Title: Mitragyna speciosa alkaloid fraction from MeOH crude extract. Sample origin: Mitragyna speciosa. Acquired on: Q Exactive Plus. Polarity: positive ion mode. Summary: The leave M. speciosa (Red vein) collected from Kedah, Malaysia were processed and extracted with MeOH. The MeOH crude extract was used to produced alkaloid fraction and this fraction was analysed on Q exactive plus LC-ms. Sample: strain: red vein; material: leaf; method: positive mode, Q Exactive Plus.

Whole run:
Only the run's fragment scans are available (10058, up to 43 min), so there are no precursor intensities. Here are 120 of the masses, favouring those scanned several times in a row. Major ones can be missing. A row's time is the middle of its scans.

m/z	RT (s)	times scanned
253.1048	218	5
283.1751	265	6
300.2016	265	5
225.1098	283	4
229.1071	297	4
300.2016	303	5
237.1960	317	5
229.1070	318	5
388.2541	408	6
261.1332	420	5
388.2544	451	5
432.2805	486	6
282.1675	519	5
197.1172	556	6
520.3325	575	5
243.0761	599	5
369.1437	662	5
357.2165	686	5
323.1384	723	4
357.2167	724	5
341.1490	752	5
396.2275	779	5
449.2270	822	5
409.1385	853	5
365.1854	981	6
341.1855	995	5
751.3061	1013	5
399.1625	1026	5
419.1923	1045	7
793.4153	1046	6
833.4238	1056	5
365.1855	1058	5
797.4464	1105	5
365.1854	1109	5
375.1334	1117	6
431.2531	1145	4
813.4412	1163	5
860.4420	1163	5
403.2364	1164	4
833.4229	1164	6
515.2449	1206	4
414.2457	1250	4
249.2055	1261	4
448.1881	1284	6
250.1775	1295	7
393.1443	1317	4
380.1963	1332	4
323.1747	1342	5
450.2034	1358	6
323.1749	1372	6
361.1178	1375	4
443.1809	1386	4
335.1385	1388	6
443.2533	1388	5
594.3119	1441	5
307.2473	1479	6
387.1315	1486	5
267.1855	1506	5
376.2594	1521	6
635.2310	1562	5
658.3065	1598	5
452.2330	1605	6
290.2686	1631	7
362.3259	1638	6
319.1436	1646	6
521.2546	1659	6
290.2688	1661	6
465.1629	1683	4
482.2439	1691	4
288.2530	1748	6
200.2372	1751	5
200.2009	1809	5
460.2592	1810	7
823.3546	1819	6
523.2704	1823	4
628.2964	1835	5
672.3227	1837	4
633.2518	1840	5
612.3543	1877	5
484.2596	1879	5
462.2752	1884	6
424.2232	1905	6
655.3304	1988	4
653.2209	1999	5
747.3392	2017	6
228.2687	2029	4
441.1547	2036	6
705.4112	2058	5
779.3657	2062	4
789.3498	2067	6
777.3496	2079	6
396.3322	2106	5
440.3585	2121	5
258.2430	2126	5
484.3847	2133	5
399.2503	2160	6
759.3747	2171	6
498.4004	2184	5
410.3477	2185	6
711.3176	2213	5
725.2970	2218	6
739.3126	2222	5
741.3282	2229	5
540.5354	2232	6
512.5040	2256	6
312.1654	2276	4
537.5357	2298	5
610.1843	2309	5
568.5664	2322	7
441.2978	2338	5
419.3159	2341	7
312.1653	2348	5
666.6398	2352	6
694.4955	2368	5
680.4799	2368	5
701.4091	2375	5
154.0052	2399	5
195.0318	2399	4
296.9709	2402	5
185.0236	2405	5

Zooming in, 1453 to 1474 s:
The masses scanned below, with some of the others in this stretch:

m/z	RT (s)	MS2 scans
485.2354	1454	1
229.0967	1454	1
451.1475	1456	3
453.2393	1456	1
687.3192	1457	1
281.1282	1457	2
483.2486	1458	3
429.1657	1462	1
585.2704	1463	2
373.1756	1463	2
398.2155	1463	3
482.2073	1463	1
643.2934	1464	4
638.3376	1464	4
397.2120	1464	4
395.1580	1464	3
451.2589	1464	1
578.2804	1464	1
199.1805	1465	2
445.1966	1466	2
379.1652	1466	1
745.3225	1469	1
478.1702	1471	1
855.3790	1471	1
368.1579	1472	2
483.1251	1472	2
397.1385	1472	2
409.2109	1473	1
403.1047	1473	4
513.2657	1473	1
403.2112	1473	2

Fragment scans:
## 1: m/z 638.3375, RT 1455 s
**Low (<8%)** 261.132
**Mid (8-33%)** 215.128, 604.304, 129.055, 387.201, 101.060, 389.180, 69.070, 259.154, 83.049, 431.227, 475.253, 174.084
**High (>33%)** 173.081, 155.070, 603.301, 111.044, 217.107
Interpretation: Likely formula C29H48O14 ([M+NH4]+, ion C29H52NO14+). (p = 0.99).
Annotated peaks: 603.301 C29H47O13+ (H2O + NH3 lost) | 475.253 C23H39O10+ | 431.227 C21H35O9+ | 389.180 C18H29O9+ | 387.201 C19H31O8+ | 261.132 C12H21O6+ | 259.154 C13H23O5+ | 217.107 C10H17O5+ | 215.128 C11H19O4+ | 173.081 C8H13O4+ | 155.070 C8H11O3+ | 129.055 C6H9O3+ | 111.044 C6H7O2+ | 101.060 C5H9O2+ | 83.049 C5H7O+ | 69.070 C5H9+

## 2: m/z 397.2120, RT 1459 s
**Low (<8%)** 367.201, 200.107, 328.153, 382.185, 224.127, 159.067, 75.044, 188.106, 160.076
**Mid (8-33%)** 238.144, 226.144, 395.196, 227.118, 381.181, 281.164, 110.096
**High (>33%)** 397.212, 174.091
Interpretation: Likely formula C23H28N2O4 ([M+H]+, ion C23H29N2O4+). (p = 0.95).
Annotated peaks: 397.212 precursor | 381.181 C22H25N2O4+ (CH4 lost) | 367.201 C22H27N2O3+ (CH2O lost) | 328.153 C19H22NO4+ (C4H7N lost) | 281.164 C18H21N2O+ | 238.144 C13H20NO3+ | 227.118 C14H15N2O+ | 226.144 C12H20NO3+ | 224.127 C12H18NO3+ | 200.107 C13H14NO+ | 188.106 C12H14NO+ | 174.091 C11H12NO+ | 160.076 C10H10NO+ | 110.096 C7H12N+ | 75.044 C3H7O2+
Structure candidates for C23H28N2O4 [M+H]+, most likely first: Paynantheine, C=CC1CN2CCc3c([nH]c4cccc(OC)c34)C2CC1C(=COC)C(=O)OC (0.46) | not listed (0.54)

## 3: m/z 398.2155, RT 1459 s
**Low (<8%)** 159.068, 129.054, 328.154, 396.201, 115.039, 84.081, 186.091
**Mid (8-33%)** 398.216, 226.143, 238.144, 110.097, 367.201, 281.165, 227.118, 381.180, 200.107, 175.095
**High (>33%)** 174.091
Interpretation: Likely formula C23H28N2O4 ([M+H]+, ion C23H29N2O4+). The selected precursor is its M+1 isotope peak. (p = 0.84)

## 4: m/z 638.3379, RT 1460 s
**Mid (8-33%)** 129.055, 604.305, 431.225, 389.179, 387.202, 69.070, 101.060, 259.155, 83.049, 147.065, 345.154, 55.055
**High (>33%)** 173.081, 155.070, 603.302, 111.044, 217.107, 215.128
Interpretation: Likely formula C29H48O14 ([M+NH4]+, ion C29H52NO14+). (p = 0.99).
Annotated peaks: 603.302 C29H47O13+ (H2O + NH3 lost) | 389.179 C18H29O9+ | 387.202 C19H31O8+ | 345.154 C16H25O8+ | 259.155 C13H23O5+ | 217.107 C10H17O5+ | 215.128 C11H19O4+ | 173.081 C8H13O4+ | 155.070 C8H11O3+ | 147.065 C6H11O4+ | 129.055 C6H9O3+ | 111.044 C6H7O2+ | 101.060 C5H9O2+ | 83.049 C5H7O+ | 69.070 C5H9+ | 55.055 C4H7+

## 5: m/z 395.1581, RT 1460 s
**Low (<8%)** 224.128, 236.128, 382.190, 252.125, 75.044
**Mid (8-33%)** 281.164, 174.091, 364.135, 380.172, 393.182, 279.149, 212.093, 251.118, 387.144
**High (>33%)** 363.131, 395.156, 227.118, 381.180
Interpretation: Ion formula probably C20H24N2NaO5+. (p = 0.52).
Annotated peaks: 395.156 precursor | 363.131 C19H20N2NaO4+ (CH4O lost) | 281.164 C18H21N2O+ | 279.149 C18H19N2O+ | 251.118 C16H15N2O+ | 236.128 C13H18NO3+ | 227.118 C14H15N2O+ | 224.128 C12H18NO3+ | 174.091 C11H12NO+ | 75.044 C3H7O2+

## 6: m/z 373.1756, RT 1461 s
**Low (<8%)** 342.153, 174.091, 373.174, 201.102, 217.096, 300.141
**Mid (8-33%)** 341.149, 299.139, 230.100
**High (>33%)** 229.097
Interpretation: Likely formula C20H24N2O5 ([M+H]+, ion C20H25N2O5+). (p = 0.86).
Annotated peaks: 373.174 precursor | 341.149 C19H21N2O4+ (CH4O lost) | 299.139 C17H19N2O3+ (C3H6O2 lost) | 229.097 C13H13N2O2+ | 201.102 C12H13N2O+ | 174.091 C11H12NO+

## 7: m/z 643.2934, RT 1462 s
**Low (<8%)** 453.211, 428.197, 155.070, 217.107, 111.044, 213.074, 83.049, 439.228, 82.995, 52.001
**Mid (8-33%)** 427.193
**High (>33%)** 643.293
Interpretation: Elutes with scan 1, and together they fit one molecule, C29H48O14, as [M+NH4]+ there and [M+Na]+ here. The ion is then C29H48NaO14+.
Annotated peaks: 643.293 precursor | 427.193 C19H32NaO9+ | 217.107 C10H17O5+ | 213.074 C8H14NaO5+ | 155.070 C8H11O3+ | 111.044 C6H7O2+ | 83.049 C5H7O+

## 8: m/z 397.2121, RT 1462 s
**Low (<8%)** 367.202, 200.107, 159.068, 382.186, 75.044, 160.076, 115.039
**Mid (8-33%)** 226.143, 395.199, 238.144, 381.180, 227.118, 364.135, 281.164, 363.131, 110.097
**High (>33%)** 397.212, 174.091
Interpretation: Likely formula C23H28N2O4 ([M+H]+, ion C23H29N2O4+). (p = 0.95).
Annotated peaks: 397.212 precursor | 381.180 C22H25N2O4+ (CH4 lost) | 367.202 C22H27N2O3+ (CH2O lost) | 281.164 C18H21N2O+ | 238.144 C13H20NO3+ | 227.118 C14H15N2O+ | 226.143 C12H20NO3+ | 200.107 C13H14NO+ | 174.091 C11H12NO+ | 160.076 C10H10NO+ | 115.039 C5H7O3+ | 110.097 C7H12N+ | 75.044 C3H7O2+
Structure candidates for C23H28N2O4 [M+H]+, most likely first: Paynantheine, C=CC1CN2CCc3c([nH]c4cccc(OC)c34)C2CC1C(=COC)C(=O)OC (0.46) | not listed (0.54)

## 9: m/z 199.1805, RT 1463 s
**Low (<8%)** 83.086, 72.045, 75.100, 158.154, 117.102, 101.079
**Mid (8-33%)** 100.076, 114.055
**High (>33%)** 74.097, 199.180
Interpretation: Likely formula C11H22N2O ([M+H]+, ion C11H23N2O+). (p = 0.95).
Annotated peaks: 199.180 precursor | 100.076 C5H10NO+ (C6H13N lost) | 83.086 C6H11+ | 74.097 C4H12N+ | 72.045 C3H6NO+
Structure candidates for C11H22N2O [M+H]+, most likely first: 3-cyclohexyl-1,1-diethylurea, CCN(CC)C(=O)NC1CCCCC1 (0.20) | not listed (0.80)

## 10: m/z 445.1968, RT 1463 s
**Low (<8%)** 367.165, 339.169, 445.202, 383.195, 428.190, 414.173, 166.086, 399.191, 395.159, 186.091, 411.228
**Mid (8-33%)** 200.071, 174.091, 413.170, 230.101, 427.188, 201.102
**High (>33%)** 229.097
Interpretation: Likely formula C23H28N2O7 ([M+H]+, ion C23H29N2O7+). (p = 0.96).
Annotated peaks: 445.202 precursor | 427.188 C23H27N2O6+ (H2O lost) | 413.170 C22H25N2O6+ (CH4O lost) | 399.191 C22H27N2O5+ (CH2O2 lost) | 395.159 C22H23N2O5+ | 383.195 C22H27N2O4+ (CH2O3 lost) | 367.165 C21H23N2O4+ (C2H6O3 lost) | 339.169 C20H23N2O3+ | 229.097 C13H13N2O2+ | 201.102 C12H13N2O+ | 200.071 C12H10NO2+ | 186.091 C12H12NO+ | 174.091 C11H12NO+ | 166.086 C9H12NO2+

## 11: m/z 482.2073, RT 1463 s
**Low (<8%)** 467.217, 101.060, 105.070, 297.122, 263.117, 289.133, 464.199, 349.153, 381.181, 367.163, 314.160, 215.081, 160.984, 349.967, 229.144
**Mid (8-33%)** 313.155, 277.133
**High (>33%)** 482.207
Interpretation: Neutral losses: H2O to 464.199. Fragments with one fitting formula: 105.070 C8H9+, 101.060 C5H9O2+.

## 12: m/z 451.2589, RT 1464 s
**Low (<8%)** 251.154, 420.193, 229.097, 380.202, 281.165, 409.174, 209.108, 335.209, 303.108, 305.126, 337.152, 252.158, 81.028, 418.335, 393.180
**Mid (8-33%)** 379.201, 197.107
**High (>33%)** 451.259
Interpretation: Ranked ion formulas (unconfirmed): C27H35N2O4+, score 0.33.

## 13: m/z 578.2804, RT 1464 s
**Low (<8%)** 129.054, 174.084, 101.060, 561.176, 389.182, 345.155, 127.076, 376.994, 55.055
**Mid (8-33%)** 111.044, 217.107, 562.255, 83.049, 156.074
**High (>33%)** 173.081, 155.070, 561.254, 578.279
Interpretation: Likely formula C26H40O13 ([M+NH4]+, ion C26H44NO13+). (p = 0.95).
Annotated peaks: 578.279 precursor | 561.254 C26H41O13+ (NH3 lost) | 389.182 C18H29O9+ | 345.155 C16H25O8+ | 217.107 C10H17O5+ | 173.081 C8H13O4+ | 155.070 C8H11O3+ | 129.054 C6H9O3+ | 127.076 C7H11O2+ | 111.044 C6H7O2+ | 101.060 C5H9O2+ | 83.049 C5H7O+ | 55.055 C4H7+

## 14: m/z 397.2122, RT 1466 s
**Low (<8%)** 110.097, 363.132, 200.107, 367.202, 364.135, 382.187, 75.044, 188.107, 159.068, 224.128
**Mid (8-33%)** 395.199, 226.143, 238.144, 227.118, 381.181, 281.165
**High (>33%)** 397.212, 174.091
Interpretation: Likely formula C23H28N2O4 ([M+H]+, ion C23H29N2O4+). (p = 0.95).
Annotated peaks: 397.212 precursor | 381.181 C22H25N2O4+ (CH4 lost) | 367.202 C22H27N2O3+ (CH2O lost) | 281.165 C18H21N2O+ | 238.144 C13H20NO3+ | 227.118 C14H15N2O+ | 226.143 C12H20NO3+ | 224.128 C12H18NO3+ | 200.107 C13H14NO+ | 188.107 C12H14NO+ | 174.091 C11H12NO+ | 110.097 C7H12N+ | 75.044 C3H7O2+
Structure candidates for C23H28N2O4 [M+H]+, most likely first: Paynantheine, C=CC1CN2CCc3c([nH]c4cccc(OC)c34)C2CC1C(=COC)C(=O)OC (0.46) | not listed (0.54)

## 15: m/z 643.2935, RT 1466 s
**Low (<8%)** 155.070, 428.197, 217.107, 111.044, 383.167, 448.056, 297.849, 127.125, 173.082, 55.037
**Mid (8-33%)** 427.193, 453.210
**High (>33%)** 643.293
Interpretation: Appears at about the same time as scan 1, and together they fit one molecule, C29H48O14, as [M+NH4]+ there and [M+Na]+ here. That would make the ion C29H48NaO14+.
Annotated peaks: 643.293 precursor | 427.193 C19H32NaO9+ | 383.167 C17H28NaO8+ | 217.107 C10H17O5+ | 155.070 C8H11O3+ | 111.044 C6H7O2+

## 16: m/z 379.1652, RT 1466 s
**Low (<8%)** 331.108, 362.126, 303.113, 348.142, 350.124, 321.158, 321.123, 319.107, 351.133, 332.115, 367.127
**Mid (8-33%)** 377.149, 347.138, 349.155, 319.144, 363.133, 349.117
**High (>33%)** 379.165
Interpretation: Likely formula C22H22N2O4 ([M+H]+, ion C22H23N2O4+). (p = 0.83).
Annotated peaks: 379.165 precursor | 363.133 C21H19N2O4+ (CH4 lost) | 351.133 C20H19N2O4+ (C2H4 lost) | 349.155 C21H21N2O3+ (CH2O lost) | 349.117 C20H17N2O4+ (C2H6 lost) | 347.138 C21H19N2O3+ (CH4O lost) | 332.115 C20H16N2O3+• | 331.108 C20H15N2O3+ | 321.158 C20H21N2O2+ (C2H2O2 lost) | 321.123 C19H17N2O3+ (C3H6O lost) | 319.144 C20H19N2O2+ (C2H4O2 lost) | 319.107 C19H15N2O3+ (C3H8O lost) | 303.113 C19H15N2O2+ (C3H8O2 lost)

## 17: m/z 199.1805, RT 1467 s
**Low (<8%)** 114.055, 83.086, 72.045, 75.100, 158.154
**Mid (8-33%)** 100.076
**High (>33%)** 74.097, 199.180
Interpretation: Likely formula C11H22N2O ([M+H]+, ion C11H23N2O+). (p = 0.95).
Annotated peaks: 199.180 precursor | 158.154 C9H20NO+ (C2H3N lost) | 100.076 C5H10NO+ (C6H13N lost) | 83.086 C6H11+ | 74.097 C4H12N+ | 72.045 C3H6NO+
Structure candidates for C11H22N2O [M+H]+, most likely first: 3-cyclohexyl-1,1-diethylurea, CCN(CC)C(=O)NC1CCCCC1 (0.20) | not listed (0.80)

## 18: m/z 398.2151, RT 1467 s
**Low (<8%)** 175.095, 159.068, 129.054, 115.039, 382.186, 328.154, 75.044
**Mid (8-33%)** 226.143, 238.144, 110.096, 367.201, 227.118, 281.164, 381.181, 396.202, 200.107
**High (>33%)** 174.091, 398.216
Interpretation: Likely formula C23H28N2O4 ([M+H]+, ion C23H29N2O4+). The selected precursor is its M+1 isotope peak. (p = 0.82)

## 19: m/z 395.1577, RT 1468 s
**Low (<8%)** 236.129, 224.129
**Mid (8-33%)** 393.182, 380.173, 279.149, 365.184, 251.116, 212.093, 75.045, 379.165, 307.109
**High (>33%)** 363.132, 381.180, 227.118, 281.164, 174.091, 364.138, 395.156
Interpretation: Ion formula probably C20H24N2NaO5+. (p = 0.52).
Annotated peaks: 395.156 precursor | 363.132 C19H20N2NaO4+ (CH4O lost) | 307.109 C18H15N2O3+ | 279.149 C18H19N2O+ | 251.116 C14H16N2NaO+ | 236.129 C13H18NO3+ | 227.118 C14H15N2O+ | 224.129 C12H18NO3+ | 212.093 C13H12N2O+• | 174.091 C11H12NO+ | 75.045 C3H7O2+

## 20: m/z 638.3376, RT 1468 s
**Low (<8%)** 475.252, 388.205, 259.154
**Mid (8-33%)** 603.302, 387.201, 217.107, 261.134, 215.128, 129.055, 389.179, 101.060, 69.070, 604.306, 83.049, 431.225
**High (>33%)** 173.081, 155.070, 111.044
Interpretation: Likely formula C29H48O14 ([M+NH4]+, ion C29H52NO14+). (p = 0.99).
Annotated peaks: 603.302 C29H47O13+ (H2O + NH3 lost) | 475.252 C23H39O10+ | 431.225 C21H35O9+ | 389.179 C18H29O9+ | 387.201 C19H31O8+ | 261.134 C12H21O6+ | 259.154 C13H23O5+ | 217.107 C10H17O5+ | 215.128 C11H19O4+ | 173.081 C8H13O4+ | 155.070 C8H11O3+ | 129.055 C6H9O3+ | 111.044 C6H7O2+ | 101.060 C5H9O2+ | 83.049 C5H7O+ | 69.070 C5H9+

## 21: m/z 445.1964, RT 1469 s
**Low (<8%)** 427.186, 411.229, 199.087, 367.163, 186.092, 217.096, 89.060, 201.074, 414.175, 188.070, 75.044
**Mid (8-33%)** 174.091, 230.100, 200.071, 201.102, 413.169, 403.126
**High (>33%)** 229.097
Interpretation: Likely formula C23H28N2O7 ([M+H]+, ion C23H29N2O7+). (p = 0.94).
Annotated peaks: 427.186 C23H27N2O6+ (H2O lost) | 413.169 C22H25N2O6+ (CH4O lost) | 229.097 C13H13N2O2+ | 201.102 C12H13N2O+ | 200.071 C12H10NO2+ | 199.087 C12H11N2O+ | 174.091 C11H12NO+

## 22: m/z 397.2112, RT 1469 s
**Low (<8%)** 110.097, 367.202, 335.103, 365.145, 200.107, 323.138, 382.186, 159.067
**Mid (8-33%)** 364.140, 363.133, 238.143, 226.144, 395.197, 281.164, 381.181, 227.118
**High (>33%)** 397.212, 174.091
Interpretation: Likely formula C23H28N2O4 ([M+H]+, ion C23H29N2O4+). (p = 0.92).
Annotated peaks: 397.212 precursor | 381.181 C22H25N2O4+ (CH4 lost) | 367.202 C22H27N2O3+ (CH2O lost) | 323.138 C19H19N2O3+ (C4H10O lost) | 281.164 C18H21N2O+ | 238.143 C13H20NO3+ | 227.118 C14H15N2O+ | 226.144 C12H20NO3+ | 200.107 C13H14NO+ | 174.091 C11H12NO+ | 110.097 C7H12N+
Structure candidates for C23H28N2O4 [M+H]+, most likely first: Paynantheine, C=CC1CN2CCc3c([nH]c4cccc(OC)c34)C2CC1C(=COC)C(=O)OC (0.45) | not listed (0.55)

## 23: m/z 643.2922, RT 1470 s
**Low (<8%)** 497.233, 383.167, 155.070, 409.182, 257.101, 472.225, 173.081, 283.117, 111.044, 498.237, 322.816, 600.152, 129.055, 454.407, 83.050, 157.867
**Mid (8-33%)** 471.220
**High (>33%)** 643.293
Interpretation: This mass peaks at the same time as that of scan 1, and the two masses fit one molecule, C29H48O14, as [M+NH4]+ there and [M+Na]+ here. The ion is then C29H48NaO14+.
Annotated peaks: 643.293 precursor | 497.233 C23H38NaO10+ | 409.182 C19H30NaO8+ | 383.167 C17H28NaO8+ | 173.081 C8H13O4+ | 155.070 C8H11O3+ | 129.055 C6H9O3+ | 111.044 C6H7O2+ | 83.050 C5H7O+

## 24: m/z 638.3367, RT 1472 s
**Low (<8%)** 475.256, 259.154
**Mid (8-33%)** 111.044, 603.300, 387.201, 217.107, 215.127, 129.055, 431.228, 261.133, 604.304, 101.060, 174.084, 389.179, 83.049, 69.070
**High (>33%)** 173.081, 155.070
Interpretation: Likely formula C29H48O14 ([M+NH4]+, ion C29H52NO14+). (p = 0.99). Likely class: Carboxylic acids and derivatives.
Annotated peaks: 603.300 C29H47O13+ (H2O + NH3 lost) | 475.256 C23H39O10+ | 431.228 C21H35O9+ | 389.179 C18H29O9+ | 387.201 C19H31O8+ | 261.133 C12H21O6+ | 259.154 C13H23O5+ | 217.107 C10H17O5+ | 215.127 C11H19O4+ | 173.081 C8H13O4+ | 155.070 C8H11O3+ | 129.055 C6H9O3+ | 111.044 C6H7O2+ | 101.060 C5H9O2+ | 83.049 C5H7O+ | 69.070 C5H9+

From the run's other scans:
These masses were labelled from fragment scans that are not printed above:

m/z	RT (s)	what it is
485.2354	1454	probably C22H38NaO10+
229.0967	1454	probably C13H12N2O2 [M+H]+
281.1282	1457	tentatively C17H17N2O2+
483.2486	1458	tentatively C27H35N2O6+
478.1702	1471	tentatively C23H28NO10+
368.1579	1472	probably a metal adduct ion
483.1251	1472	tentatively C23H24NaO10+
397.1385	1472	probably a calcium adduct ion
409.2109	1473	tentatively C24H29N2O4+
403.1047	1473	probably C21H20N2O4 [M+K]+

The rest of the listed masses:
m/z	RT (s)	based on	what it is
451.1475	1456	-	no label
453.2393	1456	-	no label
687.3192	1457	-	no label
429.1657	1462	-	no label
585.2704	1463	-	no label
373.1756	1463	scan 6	probably C20H24N2O5 [M+H]+
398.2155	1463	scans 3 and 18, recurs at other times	perhaps an isotope peak of C23H29N2O4+ (perhaps background, or a peak's tail)
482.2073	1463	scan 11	no label
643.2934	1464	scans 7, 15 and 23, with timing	probably [M+Na]+ of the molecule that gives 638.3376 (C29H48O14), in a PEG-type series, so probably a contaminant
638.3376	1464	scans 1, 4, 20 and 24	probably C29H48O14 [M+NH4]+, in a PEG-type series, so probably a contaminant
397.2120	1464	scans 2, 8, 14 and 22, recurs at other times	probably C23H28N2O4 [M+H]+ (perhaps background, or a peak's tail)
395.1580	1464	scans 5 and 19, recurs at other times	tentatively C20H24N2NaO5+ (perhaps background, or a peak's tail)
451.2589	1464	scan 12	no label
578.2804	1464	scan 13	probably C26H40O13 [M+NH4]+
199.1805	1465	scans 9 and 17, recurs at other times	probably C11H22N2O [M+H]+ (perhaps background, or a peak's tail)
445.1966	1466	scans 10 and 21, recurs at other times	probably C23H28N2O7 [M+H]+ (perhaps background, or a peak's tail)
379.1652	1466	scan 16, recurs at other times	probably C22H22N2O4 [M+H]+ (perhaps background, or a peak's tail)
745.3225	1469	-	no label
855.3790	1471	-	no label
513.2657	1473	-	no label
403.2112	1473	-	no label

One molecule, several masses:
- At 1464 s, 2 masses probably come from one molecule, C29H48O14, in a PEG-type series, so probably a contaminant: 638.3376 [M+NH4]+ and 643.2934 [M+Na]+.